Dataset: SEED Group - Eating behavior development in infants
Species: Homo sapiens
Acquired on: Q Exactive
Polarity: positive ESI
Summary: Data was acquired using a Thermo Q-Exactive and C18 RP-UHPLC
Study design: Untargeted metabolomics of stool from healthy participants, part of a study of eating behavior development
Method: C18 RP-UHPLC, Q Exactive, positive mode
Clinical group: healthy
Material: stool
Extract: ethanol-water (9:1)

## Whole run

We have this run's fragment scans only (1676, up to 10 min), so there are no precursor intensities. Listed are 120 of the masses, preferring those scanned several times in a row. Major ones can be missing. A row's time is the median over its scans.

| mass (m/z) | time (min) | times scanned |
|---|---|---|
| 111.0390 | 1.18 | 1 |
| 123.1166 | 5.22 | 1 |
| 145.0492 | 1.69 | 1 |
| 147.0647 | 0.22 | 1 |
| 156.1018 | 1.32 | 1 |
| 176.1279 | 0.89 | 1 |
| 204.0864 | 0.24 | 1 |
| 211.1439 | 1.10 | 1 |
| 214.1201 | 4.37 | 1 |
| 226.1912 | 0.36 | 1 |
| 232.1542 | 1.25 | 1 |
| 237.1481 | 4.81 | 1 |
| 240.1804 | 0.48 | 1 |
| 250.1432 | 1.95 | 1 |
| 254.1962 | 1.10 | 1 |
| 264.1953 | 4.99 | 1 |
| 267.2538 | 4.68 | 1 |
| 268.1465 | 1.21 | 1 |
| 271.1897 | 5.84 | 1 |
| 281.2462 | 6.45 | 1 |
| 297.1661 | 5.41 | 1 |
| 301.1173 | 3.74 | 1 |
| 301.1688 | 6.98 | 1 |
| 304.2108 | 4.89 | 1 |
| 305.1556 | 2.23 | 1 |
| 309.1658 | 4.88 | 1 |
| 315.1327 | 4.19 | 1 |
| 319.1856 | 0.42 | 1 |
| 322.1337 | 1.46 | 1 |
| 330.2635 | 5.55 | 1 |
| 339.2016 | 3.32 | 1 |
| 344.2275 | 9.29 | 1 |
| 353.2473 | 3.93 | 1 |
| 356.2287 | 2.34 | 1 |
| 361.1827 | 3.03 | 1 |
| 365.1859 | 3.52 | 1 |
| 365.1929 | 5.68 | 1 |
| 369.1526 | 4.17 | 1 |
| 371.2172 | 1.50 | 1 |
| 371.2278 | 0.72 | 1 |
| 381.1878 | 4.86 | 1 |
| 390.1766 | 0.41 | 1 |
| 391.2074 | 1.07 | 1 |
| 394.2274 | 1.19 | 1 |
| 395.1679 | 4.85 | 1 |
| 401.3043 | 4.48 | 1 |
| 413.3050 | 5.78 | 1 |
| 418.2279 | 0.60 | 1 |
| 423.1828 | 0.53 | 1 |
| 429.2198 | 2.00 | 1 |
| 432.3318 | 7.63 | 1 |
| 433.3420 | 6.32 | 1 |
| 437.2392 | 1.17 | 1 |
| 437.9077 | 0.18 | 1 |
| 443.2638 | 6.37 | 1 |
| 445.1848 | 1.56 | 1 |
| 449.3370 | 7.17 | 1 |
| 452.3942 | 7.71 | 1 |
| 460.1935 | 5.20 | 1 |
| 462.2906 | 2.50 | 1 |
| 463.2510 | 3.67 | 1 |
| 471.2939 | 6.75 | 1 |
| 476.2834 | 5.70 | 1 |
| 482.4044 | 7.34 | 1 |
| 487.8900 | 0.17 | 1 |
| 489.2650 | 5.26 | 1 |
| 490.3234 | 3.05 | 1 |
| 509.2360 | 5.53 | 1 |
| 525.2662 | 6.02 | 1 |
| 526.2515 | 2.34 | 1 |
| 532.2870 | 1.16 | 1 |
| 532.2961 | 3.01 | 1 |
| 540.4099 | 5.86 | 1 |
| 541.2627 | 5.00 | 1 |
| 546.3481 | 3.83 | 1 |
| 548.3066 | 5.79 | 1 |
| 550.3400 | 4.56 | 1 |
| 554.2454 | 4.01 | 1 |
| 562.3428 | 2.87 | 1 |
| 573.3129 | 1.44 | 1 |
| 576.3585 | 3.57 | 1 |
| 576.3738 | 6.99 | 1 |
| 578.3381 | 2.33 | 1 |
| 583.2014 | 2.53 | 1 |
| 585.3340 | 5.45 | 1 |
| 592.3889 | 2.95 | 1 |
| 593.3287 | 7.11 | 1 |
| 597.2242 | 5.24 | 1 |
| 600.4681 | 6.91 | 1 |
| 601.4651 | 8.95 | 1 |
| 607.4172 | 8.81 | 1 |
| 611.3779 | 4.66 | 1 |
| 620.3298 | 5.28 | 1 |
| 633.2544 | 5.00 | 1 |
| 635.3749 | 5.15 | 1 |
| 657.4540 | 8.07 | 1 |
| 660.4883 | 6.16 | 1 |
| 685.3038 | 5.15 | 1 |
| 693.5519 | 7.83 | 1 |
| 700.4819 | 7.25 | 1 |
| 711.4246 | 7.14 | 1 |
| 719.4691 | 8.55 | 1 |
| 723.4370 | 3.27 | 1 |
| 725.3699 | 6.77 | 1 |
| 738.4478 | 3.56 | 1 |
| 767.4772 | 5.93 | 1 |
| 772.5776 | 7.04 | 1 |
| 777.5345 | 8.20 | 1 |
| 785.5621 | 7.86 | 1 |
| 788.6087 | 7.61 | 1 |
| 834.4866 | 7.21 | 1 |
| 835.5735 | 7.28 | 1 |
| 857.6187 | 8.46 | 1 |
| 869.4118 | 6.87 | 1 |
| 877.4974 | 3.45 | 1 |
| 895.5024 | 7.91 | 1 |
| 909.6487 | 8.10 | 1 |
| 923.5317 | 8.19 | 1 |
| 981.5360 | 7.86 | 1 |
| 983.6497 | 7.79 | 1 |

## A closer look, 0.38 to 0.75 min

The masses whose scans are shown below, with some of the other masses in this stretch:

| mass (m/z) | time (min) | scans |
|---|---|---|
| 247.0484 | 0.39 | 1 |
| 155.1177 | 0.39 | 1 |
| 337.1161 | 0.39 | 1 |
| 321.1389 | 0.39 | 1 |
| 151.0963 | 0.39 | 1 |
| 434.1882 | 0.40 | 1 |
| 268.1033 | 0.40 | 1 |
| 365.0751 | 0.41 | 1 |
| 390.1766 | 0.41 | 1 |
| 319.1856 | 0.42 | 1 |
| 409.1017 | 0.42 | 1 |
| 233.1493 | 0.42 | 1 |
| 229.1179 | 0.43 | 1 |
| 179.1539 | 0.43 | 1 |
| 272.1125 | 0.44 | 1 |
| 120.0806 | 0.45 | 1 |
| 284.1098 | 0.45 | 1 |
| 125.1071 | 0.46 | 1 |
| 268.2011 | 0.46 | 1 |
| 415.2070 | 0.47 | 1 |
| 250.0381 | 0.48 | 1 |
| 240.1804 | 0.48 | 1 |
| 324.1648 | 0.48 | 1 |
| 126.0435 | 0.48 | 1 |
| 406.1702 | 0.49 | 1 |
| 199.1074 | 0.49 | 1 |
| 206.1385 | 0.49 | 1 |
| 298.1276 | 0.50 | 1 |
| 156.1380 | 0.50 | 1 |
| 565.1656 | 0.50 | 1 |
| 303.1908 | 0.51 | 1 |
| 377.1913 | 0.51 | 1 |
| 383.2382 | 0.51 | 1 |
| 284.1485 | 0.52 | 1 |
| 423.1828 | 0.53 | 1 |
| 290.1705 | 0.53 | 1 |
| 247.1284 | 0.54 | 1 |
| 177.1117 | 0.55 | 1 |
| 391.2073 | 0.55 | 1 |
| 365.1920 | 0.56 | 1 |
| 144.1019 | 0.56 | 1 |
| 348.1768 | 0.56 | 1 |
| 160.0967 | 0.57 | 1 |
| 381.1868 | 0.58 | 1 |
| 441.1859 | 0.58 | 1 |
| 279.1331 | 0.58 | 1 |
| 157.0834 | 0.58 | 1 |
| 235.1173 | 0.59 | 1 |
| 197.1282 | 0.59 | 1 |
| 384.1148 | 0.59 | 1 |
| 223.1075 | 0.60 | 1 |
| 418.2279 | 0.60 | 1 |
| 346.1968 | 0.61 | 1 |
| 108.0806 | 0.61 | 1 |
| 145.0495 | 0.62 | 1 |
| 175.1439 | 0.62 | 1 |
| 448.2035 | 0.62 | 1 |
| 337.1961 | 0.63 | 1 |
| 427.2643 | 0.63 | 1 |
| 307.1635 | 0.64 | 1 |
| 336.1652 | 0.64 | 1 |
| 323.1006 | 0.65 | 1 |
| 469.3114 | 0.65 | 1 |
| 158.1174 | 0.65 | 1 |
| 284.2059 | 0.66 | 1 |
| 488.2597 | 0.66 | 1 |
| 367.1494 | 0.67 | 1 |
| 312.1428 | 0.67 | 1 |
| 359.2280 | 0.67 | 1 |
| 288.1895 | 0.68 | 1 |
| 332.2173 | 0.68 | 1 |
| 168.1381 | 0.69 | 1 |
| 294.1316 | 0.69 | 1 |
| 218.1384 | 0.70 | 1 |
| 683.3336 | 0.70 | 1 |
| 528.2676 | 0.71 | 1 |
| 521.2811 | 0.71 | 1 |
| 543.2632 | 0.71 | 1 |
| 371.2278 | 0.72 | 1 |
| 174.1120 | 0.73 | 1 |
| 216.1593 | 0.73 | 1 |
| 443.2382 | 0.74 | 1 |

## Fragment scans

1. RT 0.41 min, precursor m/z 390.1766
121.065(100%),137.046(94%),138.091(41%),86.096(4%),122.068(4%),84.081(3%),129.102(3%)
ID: Ion formula C18H24N5O5+; adduct and structure open. (p = 0.93).
Peaks: 86.096 = C5H12N+; 121.065 = C8H9O+; 137.046 = C5H5N4O+; 138.091 = C8H12NO+

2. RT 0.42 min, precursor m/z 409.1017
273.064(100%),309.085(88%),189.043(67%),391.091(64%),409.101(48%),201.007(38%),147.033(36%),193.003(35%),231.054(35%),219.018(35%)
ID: Tentative formulas, best first: C13H21N4O9S+ 0.50. Neutral losses: H2O to 391.091.

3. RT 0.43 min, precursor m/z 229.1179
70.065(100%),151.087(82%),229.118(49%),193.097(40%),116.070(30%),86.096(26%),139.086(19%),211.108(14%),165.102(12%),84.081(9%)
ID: C10H17N2O4+; most likely C10H16N2O4 as [M+H]+. No structure assigned. (p = 0.98).
Peaks: 70.065 = C4H8N+; 84.081 = C5H10N+; 86.096 = C5H12N+; 116.070 = C5H10NO2+; 139.086 = C7H11N2O+ loss of C3H6O3; 151.087 = C8H11N2O+ loss of C2H6O3; 165.102 = C9H13N2O+ loss of CH2O2 + H2O; 193.097 = C10H13N2O2+ loss of 2 H2O; 211.108 = C10H15N2O3+ loss of H2O; 229.118 = C10H17N2O4+ precursor

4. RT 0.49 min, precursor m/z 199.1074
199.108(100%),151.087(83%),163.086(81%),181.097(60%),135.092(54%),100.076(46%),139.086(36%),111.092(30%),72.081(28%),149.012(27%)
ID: C9H15N2O3+; most likely C9H14N2O3 as [M+H]+. No structure assigned. (p = 0.87).
Structure candidates for C9H14N2O3 [M+H]+, most likely first: 2-Methyl-3-(2',3',4'-trihydroxybutyl)pyrazine, Cc1nccnc1CC(O)C(O)CO, p=0.13; Cc1cnc(C)c(C(O)C(O)CO)n1 (in silico), p=0.04; not listed, p=0.83
Peaks: 72.081 = C4H10N+; 100.076 = C5H10NO+ loss of C4H5NO2; 111.092 = C6H11N2+ loss of C3H4O3; 135.092 = C8H11N2+ loss of CH2O2 + H2O; 139.086 = C7H11N2O+ loss of C2H4O2; 151.087 = C8H11N2O+ loss of CH4O2; 163.086 = C9H11N2O+ loss of 2 H2O; 181.097 = C9H13N2O2+ loss of H2O; 199.108 = C9H15N2O3+ precursor

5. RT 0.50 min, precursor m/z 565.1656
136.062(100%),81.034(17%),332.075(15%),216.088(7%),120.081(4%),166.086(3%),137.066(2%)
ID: C20H26N10O8P+; most likely C20H25N10O8P as [M+H]+. No structure assigned. (p = 0.98). Likely class: Purine nucleotides.
Structure candidates for C20H25N10O8P [M+H]+, most likely first: dApdA, Nc1ncnc2c1ncn2C1CC(O)C(COP(=O)(O)OC2CC(n3cnc4c(N)ncnc43)OC2CO)O1, p=0.26; Nc1ncnc2c1ncn2C1CC(O)C(COP(=O)(O)OCC2OC(n3cnc4c(N)ncnc43)CC2O)O1, p=0.19; not listed, p=0.55
Peaks: 81.034 = C5H5O+; 120.081 = C8H10N+; 136.062 = C5H6N5+; 216.088 = C10H10N5O+

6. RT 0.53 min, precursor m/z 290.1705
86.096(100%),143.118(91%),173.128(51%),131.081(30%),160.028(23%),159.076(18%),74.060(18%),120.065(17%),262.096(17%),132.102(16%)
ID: C12H24N3O5+; most likely C12H23N3O5 as [M+H]+. No structure assigned. (p = 0.96).
Peaks: 74.060 = C3H8NO+; 86.096 = C5H12N+; 120.065 = C4H10NO3+; 131.081 = C5H11N2O2+; 132.102 = C6H14NO2+; 143.118 = C7H15N2O+; 159.076 = C6H11N2O3+; 173.128 = C8H17N2O2+

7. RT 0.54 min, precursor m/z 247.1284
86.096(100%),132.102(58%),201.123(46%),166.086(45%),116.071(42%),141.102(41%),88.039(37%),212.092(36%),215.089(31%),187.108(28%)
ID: C10H19N2O5+; most likely C10H18N2O5 as [M+H]+. No structure assigned. (p = 0.95). Likely class: Carboxylic acids and derivatives.
Structure candidates for C10H18N2O5 [M+H]+, most likely first: Asp-Ile, CCC(C)C(NC(=O)C(N)CC(=O)O)C(=O)O, p=0.16; aspartylleucine, CC(C)CC(NC(=O)C(N)CC(=O)O)C(=O)O, p=0.10; not listed, p=0.74
Peaks: 86.096 = C5H12N+; 88.039 = C3H6NO2+; 116.071 = C5H10NO2+; 132.102 = C6H14NO2+; 141.102 = C7H13N2O+; 166.086 = C9H12NO2+; 187.108 = C8H15N2O3+ loss of C2H4O2; 201.123 = C9H17N2O3+ loss of CH2O2; 212.092 = C10H14NO4+ loss of H2O + NH3

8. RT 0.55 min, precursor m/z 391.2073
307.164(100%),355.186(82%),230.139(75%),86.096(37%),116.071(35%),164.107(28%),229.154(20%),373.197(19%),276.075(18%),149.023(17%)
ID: C17H31N2O8+; most likely C17H30N2O8 as [M+H]+. No structure assigned. (p = 0.96). Likely class: Carboxylic acids and derivatives.
Structure candidates for C17H30N2O8 [M+H]+, most likely first: CC(C)CC(NCC(=O)C(O)C(O)C(O)CO)C(=O)N1CCCC1C(=O)O (in silico), p=0.15; not listed, p=0.85
Peaks: 86.096 = C5H12N+; 116.071 = C5H10NO2+; 149.023 = C8H5O3+; 164.107 = C10H14NO+; 229.154 = C11H21N2O3+; 230.139 = C11H20NO4+; 307.164 = C16H23N2O4+; 355.186 = C17H27N2O6+ loss of 2 H2O; 373.197 = C17H29N2O7+ loss of H2O

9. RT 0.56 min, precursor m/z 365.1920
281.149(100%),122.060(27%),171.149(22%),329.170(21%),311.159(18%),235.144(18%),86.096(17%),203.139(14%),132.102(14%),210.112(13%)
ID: C15H29N2O8+; most likely C15H28N2O8 as [M+H]+. No structure assigned. (p = 0.94). Likely class: Carboxylic acids and derivatives.
Peaks: 86.096 = C5H12N+; 122.060 = C7H8NO+; 132.102 = C6H14NO2+; 171.149 = C9H19N2O+; 203.139 = C9H19N2O3+; 235.144 = C13H19N2O2+; 281.149 = C14H21N2O4+; 311.159 = C15H23N2O5+ loss of 3 H2O; 329.170 = C15H25N2O6+ loss of 2 H2O

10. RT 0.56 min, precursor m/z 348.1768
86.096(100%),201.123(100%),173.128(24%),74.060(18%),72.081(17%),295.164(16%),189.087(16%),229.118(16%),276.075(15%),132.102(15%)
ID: C14H26N3O7+; most likely C14H25N3O7 as [M+H]+. No structure assigned. (p = 0.98). Likely class: Polypeptides.
Peaks: 72.081 = C4H10N+; 74.060 = C3H8NO+; 86.096 = C5H12N+; 132.102 = C6H14NO2+; 173.128 = C8H17N2O2+; 189.087 = C7H13N2O4+; 201.123 = C9H17N2O3+; 229.118 = C10H17N2O4+

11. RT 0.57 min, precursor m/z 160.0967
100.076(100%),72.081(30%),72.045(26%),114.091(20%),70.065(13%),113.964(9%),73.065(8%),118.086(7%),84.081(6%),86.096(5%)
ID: C7H14NO3+; most likely C7H13NO3 as [M+H]+. No structure assigned. (p = 0.95).
Peaks: 70.065 = C4H8N+ loss of C3H6O3; 72.045 = C3H6NO+ loss of C4H8O2; 72.081 = C4H10N+ loss of C3H4O3; 73.065 = C4H9O+ loss of C3H5NO2; 84.081 = C5H10N+ loss of C2H4O3; 86.096 = C5H12N+ loss of C2H2O3; 100.076 = C5H10NO+ loss of C2H4O2; 114.091 = C6H12NO+ loss of CH2O2; 118.086 = C5H12NO2+ loss of C2H2O

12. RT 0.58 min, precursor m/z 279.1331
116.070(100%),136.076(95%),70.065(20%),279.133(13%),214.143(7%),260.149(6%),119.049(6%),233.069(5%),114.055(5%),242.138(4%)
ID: [M+H]+, C14H18N2O4, NC(Cc1ccc(O)cc1)C(=O)N1CCCC1C(=O)O, tyrosyl-proline [level 2]. Compound class: Organic acids and derivatives / Carboxylic acids and derivatives.
Peaks: 70.065 = C4H8N+ pyrrolinium (proline/pyrrolidine immonium); 114.055 = C5H8NO2+ (*N1CCCC1C(=O)O); 116.070 = C5H10NO2+ (*N1CCCC1C(=O)O); 119.049 = C8H7O+; 136.076 = C8H10NO+ tyrosine immonium; 279.133 = C14H19N2O4+ precursor

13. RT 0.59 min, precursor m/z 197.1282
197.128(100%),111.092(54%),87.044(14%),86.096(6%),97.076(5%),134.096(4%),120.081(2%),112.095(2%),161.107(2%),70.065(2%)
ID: Ion formula C10H17N2O2+; adduct and structure open. (p = 0.99).
Peaks: 86.096 = C5H12N+; 87.044 = C4H7O2+; 97.076 = C5H9N2+; 111.092 = C6H11N2+ loss of C4H6O2; 134.096 = C9H12N+ loss of CH5NO2; 197.128 = C10H17N2O2+ precursor

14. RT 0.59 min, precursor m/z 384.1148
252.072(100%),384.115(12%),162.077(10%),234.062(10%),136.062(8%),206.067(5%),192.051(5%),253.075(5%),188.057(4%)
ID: Neutral formula C14H17N5O8 ([M+H]+); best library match S-N6-succinyladenosine, SMILES O=C(O)CC(Nc1ncnc2c1ncn2C1OC(CO)C(O)C1O)C(=O)O. Compound class: Purine nucleosides.
Peaks: 136.062 = C5H6N5+ protonated adenine; 162.077 = C7H8N5+; 188.057 = C8H6N5O+; 192.051 = C7H6N5O2+; 206.067 = C8H8N5O2+; 234.062 = C9H8N5O3+; 252.072 = C9H10N5O4+ (*n1cnc2c(NC(CC(=O)O)C(=O)O)ncnc21); 384.115 = C14H18N5O8+ precursor

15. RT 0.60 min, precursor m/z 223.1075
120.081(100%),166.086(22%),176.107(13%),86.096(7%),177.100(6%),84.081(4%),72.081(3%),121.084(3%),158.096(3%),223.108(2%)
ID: C11H14N2O3, [M+H]+: Glycyl-L-phenylalanine or an isomer (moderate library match). NCC(=O)NC(Cc1ccccc1)C(=O)O. Class: Organic acids and derivatives / Carboxylic acids and derivatives.
Peaks: 120.081 = C8H10N+; 166.086 = C9H12NO2+ loss of C2H3NO; 223.108 = C11H15N2O3+ precursor

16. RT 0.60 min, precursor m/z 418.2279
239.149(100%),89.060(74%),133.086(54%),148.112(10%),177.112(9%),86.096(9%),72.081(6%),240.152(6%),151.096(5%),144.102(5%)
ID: C16H36NO11+; most likely C16H32O11 as [M+NH4]+. No structure assigned. (p = 0.97). Likely class: Organooxygen compounds.
Structure candidates for C16H32O11 [M+NH4]+, most likely first: OCCOCCOCCOCCOCCOC1OC(CO)C(O)C(O)C1O (in silico), p=0.20; not listed, p=0.80
Peaks: 89.060 = C4H9O2+; 151.096 = C6H15O4+; 177.112 = C8H17O4+; 239.149 = C10H23O6+

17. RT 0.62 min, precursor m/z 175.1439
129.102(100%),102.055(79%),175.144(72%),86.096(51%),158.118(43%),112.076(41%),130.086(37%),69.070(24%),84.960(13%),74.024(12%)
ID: Ion formula C8H19N2O2+; adduct and structure open. (p = 1.00).
Peaks: 69.070 = C5H9+; 74.024 = C2H4NO2+; 86.096 = C5H12N+ loss of C3H7NO2; 102.055 = C4H8NO2+ loss of C4H11N; 112.076 = C6H10NO+; 129.102 = C6H13N2O+ loss of C2H6O; 130.086 = C6H12NO2+ loss of C2H7N; 158.118 = C8H16NO2+ loss of NH3; 175.144 = C8H19N2O2+ precursor

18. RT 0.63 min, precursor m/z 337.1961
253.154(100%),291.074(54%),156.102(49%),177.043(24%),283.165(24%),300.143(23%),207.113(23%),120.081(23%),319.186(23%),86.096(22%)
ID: C14H29N2O7+; most likely C14H28N2O7 as [M+H]+. No structure assigned. (p = 0.95).
Peaks: 86.096 = C5H12N+; 120.081 = C8H10N+; 156.102 = C8H14NO2+; 207.113 = C11H15N2O2+; 253.154 = C13H21N2O3+; 283.165 = C14H23N2O4+ loss of 3 H2O; 319.186 = C14H27N2O6+ loss of H2O

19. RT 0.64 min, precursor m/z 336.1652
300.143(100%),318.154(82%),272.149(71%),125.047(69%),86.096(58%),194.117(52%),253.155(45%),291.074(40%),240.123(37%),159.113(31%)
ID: C14H26NO8+; most likely C14H25NO8 as [M+H]+. No structure assigned. (p = 0.91).
Structure candidates for C14H25NO8 [M+H]+, most likely first: CCC(C)C(C(=O)O)N(C(C)=O)C1C(O)OC(CO)C(O)C1O (in silico), p=0.09; CC(=O)NC(CC(C)C)C(=O)C(=O)C(O)C(O)C(O)C(O)CO, p=0.04; not listed, p=0.87
Peaks: 86.096 = C5H12N+; 125.047 = C6H7NO2+•; 194.117 = C11H16NO2+; 240.123 = C12H18NO4+; 272.149 = C13H22NO5+ loss of CH2O2 + H2O; 300.143 = C14H22NO6+ loss of 2 H2O; 318.154 = C14H24NO7+ loss of H2O

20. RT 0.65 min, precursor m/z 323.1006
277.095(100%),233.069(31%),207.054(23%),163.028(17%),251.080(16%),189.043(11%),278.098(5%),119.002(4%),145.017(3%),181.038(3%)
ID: Reads as metal adduct ion. (p = 0.51)

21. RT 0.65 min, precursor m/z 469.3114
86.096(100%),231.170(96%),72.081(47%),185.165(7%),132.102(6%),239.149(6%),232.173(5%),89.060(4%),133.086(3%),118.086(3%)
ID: Tentative formulas, best first: C21H45N2O9+ 0.29. Small ions: 132.102 C6H14NO2+, 86.096 C5H12N+, 72.081 C4H10N+.

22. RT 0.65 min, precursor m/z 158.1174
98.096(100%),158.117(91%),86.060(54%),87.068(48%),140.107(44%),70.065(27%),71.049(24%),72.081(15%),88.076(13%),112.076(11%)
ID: Ion formula C8H16NO2+; adduct and structure open. (p = 0.99).
Peaks: 70.065 = C4H8N+ loss of C4H8O2; 71.049 = C4H7O+ loss of C4H9NO; 72.081 = C4H10N+ loss of C4H6O2; 86.060 = C4H8NO+ loss of C4H8O; 88.076 = C4H10NO+ loss of C4H6O; 98.096 = C6H12N+ loss of C2H4O2; 112.076 = C6H10NO+ loss of C2H6O; 140.107 = C8H14NO+ loss of H2O; 158.117 = C8H16NO2+ precursor

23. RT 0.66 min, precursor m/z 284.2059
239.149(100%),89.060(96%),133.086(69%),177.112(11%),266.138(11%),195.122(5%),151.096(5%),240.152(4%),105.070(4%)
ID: [M+NH4]+ of C12H26O6; best candidate, uncertain: 3,6,9,12,15-Pentaoxaheptadecan-1-ol, CCOCCOCCOCCOCCOCCO. (p = 0.55). Likely class: Organooxygen compounds.
Structure candidates for C12H26O6 [M+NH4]+, most likely first: 3,6,9,12,15-Pentaoxaheptadecan-1-ol, CCOCCOCCOCCOCCOCCO, p=0.55; not listed, p=0.45
Peaks: 89.060 = C4H9O2+; 151.096 = C6H15O4+; 195.122 = C8H19O5+ loss of C4H11NO; 239.149 = C10H23O6+ loss of C2H7N

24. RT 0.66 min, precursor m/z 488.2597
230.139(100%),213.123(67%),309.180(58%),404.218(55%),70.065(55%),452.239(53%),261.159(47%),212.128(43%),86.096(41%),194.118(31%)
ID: C22H38N3O9+; most likely C22H37N3O9 as [M+H]+. No structure assigned. (p = 0.82).
Structure candidates for C22H37N3O9 [M+H]+, most likely first: CC(C)CC(NCC(=O)C(O)C(O)C(O)CO)C(=O)N1CCCC1C(=O)N1CCCC1C(=O)O (in silico), p=0.09; CCC(C)C(NCC(=O)C(O)C(O)C(O)CO)C(=O)N1CCCC1C(=O)N1CCCC1C(=O)O (in silico), p=0.05; not listed, p=0.86
Peaks: 70.065 = C4H8N+; 86.096 = C5H12N+; 194.118 = C11H16NO2+; 212.128 = C11H18NO3+; 213.123 = C10H17N2O3+; 230.139 = C11H20NO4+; 261.159 = C15H21N2O2+; 309.180 = C16H25N2O4+; 404.218 = C21H30N3O5+; 452.239 = C22H34N3O7+ loss of 2 H2O

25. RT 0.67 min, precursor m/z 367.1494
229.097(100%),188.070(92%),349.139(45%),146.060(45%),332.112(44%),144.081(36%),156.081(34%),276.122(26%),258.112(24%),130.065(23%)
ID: Tentative: 1-beta-D-Glucopyranosyl-L-tryptophan (C17H22N2O7, [M+H]+), NC(Cc1cn(C2OC(CO)C(O)C(O)C2O)c2ccccc12)C(=O)O, or a close isomer. (Nucleosides, nucleotides, and analogues > Nucleoside and nucleotide analogues).
Peaks: 130.065 = C9H8N+; 144.081 = C10H10N+; 146.060 = C9H8NO+; 156.081 = C11H10N+; 188.070 = C11H10NO2+; 229.097 = C13H13N2O2+; 258.112 = C15H16NO3+; 276.122 = C15H18NO4+ loss of C2H5NO3; 332.112 = C17H18NO6+ loss of H2O + NH3

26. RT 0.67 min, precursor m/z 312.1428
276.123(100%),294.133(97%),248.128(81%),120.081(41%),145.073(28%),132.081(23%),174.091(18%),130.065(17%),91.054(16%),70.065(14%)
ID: C15H22NO6+; most likely C15H21NO6 as [M+H]+. No structure assigned. (p = 0.98).
Structure candidates for C15H21NO6 [M+H]+, most likely first: CC1OC(O)(CNC(Cc2ccccc2)C(=O)O)C(O)C1O (in silico), p=0.13; not listed, p=0.87
Peaks: 70.065 = C4H8N+; 91.054 = C7H7+; 120.081 = C8H10N+; 130.065 = C9H8N+; 132.081 = C9H10N+; 174.091 = C11H12NO+; 248.128 = C14H18NO3+ loss of CH2O2 + H2O; 276.123 = C15H18NO4+ loss of 2 H2O; 294.133 = C15H20NO5+ loss of H2O

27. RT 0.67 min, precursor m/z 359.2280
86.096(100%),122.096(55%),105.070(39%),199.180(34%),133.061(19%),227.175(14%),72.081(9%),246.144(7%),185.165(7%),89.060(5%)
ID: Tentatively Ile-Leu-Asn, CCC(C)C(N)C(=O)NC(CC(C)C)C(=O)NC(CC(N)=O)C(=O)O or a related isomer (C16H30N4O5, [M+H]+). (p = 0.50). Likely class: Polypeptides.
Structure candidates for C16H30N4O5 [M+H]+, most likely first: Ile-Leu-Asn, CCC(C)C(N)C(=O)NC(CC(C)C)C(=O)NC(CC(N)=O)C(=O)O, p=0.10; Leu-Leu-Asn, CC(C)CC(N)C(=O)NC(CC(C)C)C(=O)NC(CC(N)=O)C(=O)O, p=0.06; Leu-Ile-Asn, CCC(C)C(NC(=O)C(N)CC(C)C)C(=O)NC(CC(N)=O)C(=O)O, p=0.05; Ile-Ile-Asn, CCC(C)C(N)C(=O)NC(C(=O)NC(CC(N)=O)C(=O)O)C(C)CC, p=0.05; not listed, p=0.74
Peaks: 72.081 = C4H10N+; 86.096 = C5H12N+; 89.060 = C4H9O2+; 105.070 = C8H9+; 122.096 = C8H12N+; 133.061 = C4H9N2O3+; 185.165 = C10H21N2O+; 199.180 = C11H23N2O+; 227.175 = C12H23N2O2+; 246.144 = C10H20N3O4+

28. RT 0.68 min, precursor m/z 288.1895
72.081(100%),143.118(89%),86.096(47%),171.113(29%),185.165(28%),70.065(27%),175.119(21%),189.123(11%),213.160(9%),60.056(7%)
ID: C13H26N3O4+; most likely C13H25N3O4 as [M+H]+. No structure assigned. (p = 0.95). Likely class: Polypeptides.
Structure candidates for C13H25N3O4 [M+H]+, most likely first: Val-Ala-Val, CC(NC(=O)C(N)C(C)C)C(=O)NC(C(=O)O)C(C)C, p=0.52; not listed, p=0.48
Peaks: 70.065 = C4H8N+; 72.081 = C4H10N+; 86.096 = C5H12N+; 143.118 = C7H15N2O+; 171.113 = C8H15N2O2+; 185.165 = C10H21N2O+; 189.123 = C8H17N2O3+ loss of C5H9NO; 213.160 = C11H21N2O2+ loss of C2H5NO2

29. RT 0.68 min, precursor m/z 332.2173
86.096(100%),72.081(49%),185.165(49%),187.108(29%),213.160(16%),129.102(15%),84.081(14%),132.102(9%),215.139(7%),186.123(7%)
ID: C15H30N3O5+; most likely C15H29N3O5 as [M+H]+. No structure assigned. (p = 0.99).
Peaks: 72.081 = C4H10N+; 84.081 = C5H10N+; 86.096 = C5H12N+; 129.102 = C6H13N2O+; 132.102 = C6H14NO2+; 185.165 = C10H21N2O+; 186.123 = C8H16N3O2+; 187.108 = C8H15N2O3+; 213.160 = C11H21N2O2+; 215.139 = C10H19N2O3+

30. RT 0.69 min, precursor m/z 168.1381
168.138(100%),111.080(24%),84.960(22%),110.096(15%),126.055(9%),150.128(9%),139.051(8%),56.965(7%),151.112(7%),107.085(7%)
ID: C10H18NO+; most likely C10H17NO as [M+H]+. No structure assigned. (p = 0.81).
Peaks: 107.085 = C8H11+ loss of C2H7NO; 110.096 = C7H12N+ loss of C3H6O; 111.080 = C7H11O+ loss of C3H7N; 150.128 = C10H16N+ loss of H2O; 151.112 = C10H15O+ loss of NH3; 168.138 = C10H18NO+ precursor

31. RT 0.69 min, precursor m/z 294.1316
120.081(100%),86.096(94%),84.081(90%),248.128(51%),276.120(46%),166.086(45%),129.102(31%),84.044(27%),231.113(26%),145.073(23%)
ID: Comes out with scan 26, and together they fit one molecule, C15H21NO6, as [M+H]+ there and [M+H-H2O]+ here. The ion is then C15H20NO5+.
Peaks: 84.044 = C4H6NO+; 84.081 = C5H10N+; 86.096 = C5H12N+; 120.081 = C8H10N+; 166.086 = C9H12NO2+; 248.128 = C14H18NO3+ loss of CH2O2

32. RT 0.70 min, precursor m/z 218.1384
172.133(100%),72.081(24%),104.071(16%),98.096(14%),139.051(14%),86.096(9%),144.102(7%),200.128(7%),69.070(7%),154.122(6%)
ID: Ion formula C10H20NO4+; adduct and structure open. (p = 1.00). Likely class: Carboxylic acids and derivatives.
Peaks: 69.070 = C5H9+; 72.081 = C4H10N+; 86.096 = C5H12N+; 98.096 = C6H12N+; 104.071 = C4H10NO2+; 144.102 = C7H14NO2+ loss of C3H6O2; 154.122 = C9H16NO+ loss of CH2O2 + H2O; 172.133 = C9H18NO2+ loss of CH2O2; 200.128 = C10H18NO3+ loss of H2O

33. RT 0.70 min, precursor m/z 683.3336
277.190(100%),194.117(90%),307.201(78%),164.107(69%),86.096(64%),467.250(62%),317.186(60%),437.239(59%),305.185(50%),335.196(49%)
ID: Small ions: 164.107 C10H14NO+, 86.096 C5H12N+.

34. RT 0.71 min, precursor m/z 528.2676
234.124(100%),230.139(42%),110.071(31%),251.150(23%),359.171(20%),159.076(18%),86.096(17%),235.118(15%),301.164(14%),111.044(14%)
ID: C23H38N5O9+; most likely C23H37N5O9 as [M+H]+. No structure assigned. (p = 0.79).
Structure candidates for C23H37N5O9 [M+H]+, most likely first: CC(C)CC(NCC(=O)C(O)C(O)C(O)CO)C(=O)NC(Cc1cnc[nH]1)C(=O)N1CCCC1C(=O)O (in silico), p=0.17; CCC(C)C(NCC(=O)C(O)C(O)C(O)CO)C(=O)NC(Cc1cnc[nH]1)C(=O)N1CCCC1C(=O)O (in silico), p=0.03; not listed, p=0.80
Peaks: 86.096 = C5H12N+; 110.071 = C5H8N3+; 111.044 = C6H7O2+; 159.076 = C6H11N2O3+; 230.139 = C11H20NO4+; 234.124 = C12H16N3O2+; 359.171 = C17H27O8+

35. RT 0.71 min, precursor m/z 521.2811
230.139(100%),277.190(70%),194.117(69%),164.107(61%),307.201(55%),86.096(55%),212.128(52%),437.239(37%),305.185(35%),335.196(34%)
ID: C22H41N4O10+; most likely C22H40N4O10 as [M+H]+. No structure assigned. (p = 0.91). Likely class: Carboxylic acids and derivatives.
Peaks: 86.096 = C5H12N+; 164.107 = C10H14NO+; 194.117 = C11H16NO2+; 212.128 = C11H18NO3+; 230.139 = C11H20NO4+; 277.190 = C16H25N2O2+; 307.201 = C17H27N2O3+

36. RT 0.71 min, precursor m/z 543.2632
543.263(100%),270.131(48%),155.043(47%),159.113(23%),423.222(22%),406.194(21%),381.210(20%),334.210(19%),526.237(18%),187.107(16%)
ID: Appears at about the same time as scan 35, and together they fit one molecule, C22H40N4O10, as [M+H]+ there and [M+Na]+ here. So this ion is probably C22H40N4NaO10+.
Peaks: 155.043 = C4H8N2NaO3+; 159.113 = C7H15N2O2+; 187.107 = C8H15N2O3+; 334.210 = C16H29N3NaO3+; 381.210 = C16H30N4NaO5+; 406.194 = C18H29N3NaO6+; 526.237 = C22H37N3NaO10+ loss of NH3; 543.263 = C22H40N4NaO10+ precursor

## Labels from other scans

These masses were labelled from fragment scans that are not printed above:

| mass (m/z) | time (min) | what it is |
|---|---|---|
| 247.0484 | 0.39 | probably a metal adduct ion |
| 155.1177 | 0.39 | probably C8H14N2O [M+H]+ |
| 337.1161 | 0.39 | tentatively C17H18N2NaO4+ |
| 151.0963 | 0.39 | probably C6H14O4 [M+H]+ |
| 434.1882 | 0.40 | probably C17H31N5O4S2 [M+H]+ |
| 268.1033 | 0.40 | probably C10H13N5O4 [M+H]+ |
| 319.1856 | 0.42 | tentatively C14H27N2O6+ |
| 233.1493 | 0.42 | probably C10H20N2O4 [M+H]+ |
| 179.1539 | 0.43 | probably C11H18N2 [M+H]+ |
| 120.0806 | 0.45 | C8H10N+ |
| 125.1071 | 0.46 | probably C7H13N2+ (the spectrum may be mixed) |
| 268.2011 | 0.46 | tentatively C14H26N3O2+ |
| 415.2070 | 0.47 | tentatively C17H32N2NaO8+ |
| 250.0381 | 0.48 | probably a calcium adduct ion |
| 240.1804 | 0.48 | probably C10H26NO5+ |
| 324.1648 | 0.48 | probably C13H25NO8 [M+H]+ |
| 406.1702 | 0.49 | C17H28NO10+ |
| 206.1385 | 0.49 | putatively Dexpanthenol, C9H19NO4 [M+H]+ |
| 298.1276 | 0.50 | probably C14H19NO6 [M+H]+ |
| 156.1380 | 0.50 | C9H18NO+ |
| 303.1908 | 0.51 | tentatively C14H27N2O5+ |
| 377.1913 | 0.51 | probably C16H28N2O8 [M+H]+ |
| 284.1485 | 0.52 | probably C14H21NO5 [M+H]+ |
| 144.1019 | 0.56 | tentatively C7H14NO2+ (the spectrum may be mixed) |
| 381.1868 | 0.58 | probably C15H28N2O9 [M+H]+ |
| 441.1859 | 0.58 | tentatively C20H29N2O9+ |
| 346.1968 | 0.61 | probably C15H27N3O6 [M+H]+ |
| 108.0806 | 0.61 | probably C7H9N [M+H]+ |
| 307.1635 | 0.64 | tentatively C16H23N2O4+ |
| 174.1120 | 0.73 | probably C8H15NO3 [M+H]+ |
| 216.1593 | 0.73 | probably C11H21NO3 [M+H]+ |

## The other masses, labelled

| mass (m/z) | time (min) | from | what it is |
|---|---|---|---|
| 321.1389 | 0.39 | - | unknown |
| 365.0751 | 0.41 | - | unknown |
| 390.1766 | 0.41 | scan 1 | C18H24N5O5+ |
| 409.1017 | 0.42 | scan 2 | unknown |
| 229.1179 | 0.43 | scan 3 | probably C10H16N2O4 [M+H]+ |
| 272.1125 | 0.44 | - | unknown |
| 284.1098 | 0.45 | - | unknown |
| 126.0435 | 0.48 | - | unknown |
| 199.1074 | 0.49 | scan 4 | probably C9H14N2O3 [M+H]+ |
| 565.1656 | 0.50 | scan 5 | probably C20H25N10O8P [M+H]+ |
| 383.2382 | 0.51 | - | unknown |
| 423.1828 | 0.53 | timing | probably [M+Na]+ of the molecule that gives 418.2279 (C16H32O11) |
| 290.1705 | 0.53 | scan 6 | probably C12H23N3O5 [M+H]+ |
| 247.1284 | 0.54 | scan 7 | probably C10H18N2O5 [M+H]+ |
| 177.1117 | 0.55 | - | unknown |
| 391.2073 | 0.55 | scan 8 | probably C17H30N2O8 [M+H]+ |
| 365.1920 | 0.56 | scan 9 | probably C15H28N2O8 [M+H]+ |
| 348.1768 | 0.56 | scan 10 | probably C14H25N3O7 [M+H]+ |
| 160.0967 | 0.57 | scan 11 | probably C7H13NO3 [M+H]+ |
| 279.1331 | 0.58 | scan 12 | putatively tyrosyl-proline, C14H18N2O4 [M+H]+ |
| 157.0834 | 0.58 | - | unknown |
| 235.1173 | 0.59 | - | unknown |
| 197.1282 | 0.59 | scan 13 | C10H17N2O2+ |
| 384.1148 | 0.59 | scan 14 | putatively S-N6-succinyladenosine, C14H17N5O8 [M+H]+ |
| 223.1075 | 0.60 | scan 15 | tentatively Glycyl-L-phenylalanine or an isomer, C11H14N2O3 [M+H]+ |
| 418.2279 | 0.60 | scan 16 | probably C16H32O11 [M+NH4]+ |
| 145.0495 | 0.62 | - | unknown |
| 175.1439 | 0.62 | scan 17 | C8H19N2O2+ |
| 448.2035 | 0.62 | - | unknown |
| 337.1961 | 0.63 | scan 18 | probably C14H28N2O7 [M+H]+ |
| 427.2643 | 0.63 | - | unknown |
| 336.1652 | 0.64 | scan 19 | probably C14H25NO8 [M+H]+ |
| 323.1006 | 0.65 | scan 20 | probably a metal adduct ion |
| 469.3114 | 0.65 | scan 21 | unknown |
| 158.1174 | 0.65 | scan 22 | C8H16NO2+ |
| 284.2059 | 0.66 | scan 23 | tentatively 3,6,9,12,15-Pentaoxaheptadecan-1-ol, C12H26O6 [M+NH4]+, usually a lab contaminant |
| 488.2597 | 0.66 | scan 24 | probably C22H37N3O9 [M+H]+ |
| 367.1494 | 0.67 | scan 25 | tentatively 1-beta-D-Glucopyranosyl-L-tryptophan or an isomer, C17H22N2O7 [M+H]+ |
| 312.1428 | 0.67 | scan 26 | probably C15H21NO6 [M+H]+ |
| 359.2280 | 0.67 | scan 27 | tentatively Ile-Leu-Asn or an isomer, C16H30N4O5 [M+H]+ |
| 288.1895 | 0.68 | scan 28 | probably C13H25N3O4 [M+H]+ |
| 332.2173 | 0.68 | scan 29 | probably C15H29N3O5 [M+H]+ |
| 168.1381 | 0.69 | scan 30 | probably C10H17NO [M+H]+ |
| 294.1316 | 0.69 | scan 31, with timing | probably [M+H-H2O]+ of the molecule that gives 312.1428 (C15H21NO6) |
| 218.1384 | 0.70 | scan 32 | C10H20NO4+ |
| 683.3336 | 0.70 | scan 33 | unknown |
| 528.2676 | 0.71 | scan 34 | probably C23H37N5O9 [M+H]+ |
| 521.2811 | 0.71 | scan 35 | probably C22H40N4O10 [M+H]+ |
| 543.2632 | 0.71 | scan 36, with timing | probably [M+Na]+ of the molecule that gives 521.2811 (C22H40N4O10) |
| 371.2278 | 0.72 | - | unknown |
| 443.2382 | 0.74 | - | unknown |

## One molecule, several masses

- At 0.60 min, 2 masses probably come from one molecule, C16H32O11: 418.2279 [M+NH4]+ and 423.1828 [M+Na]+.
- At 0.67 min, 2 masses probably come from one molecule, C15H21NO6: 312.1428 [M+H]+ and 294.1316 [M+H-H2O]+.
- At 0.71 min, 2 masses probably come from one molecule, C22H40N4O10: 521.2811 [M+H]+ and 543.2632 [M+Na]+.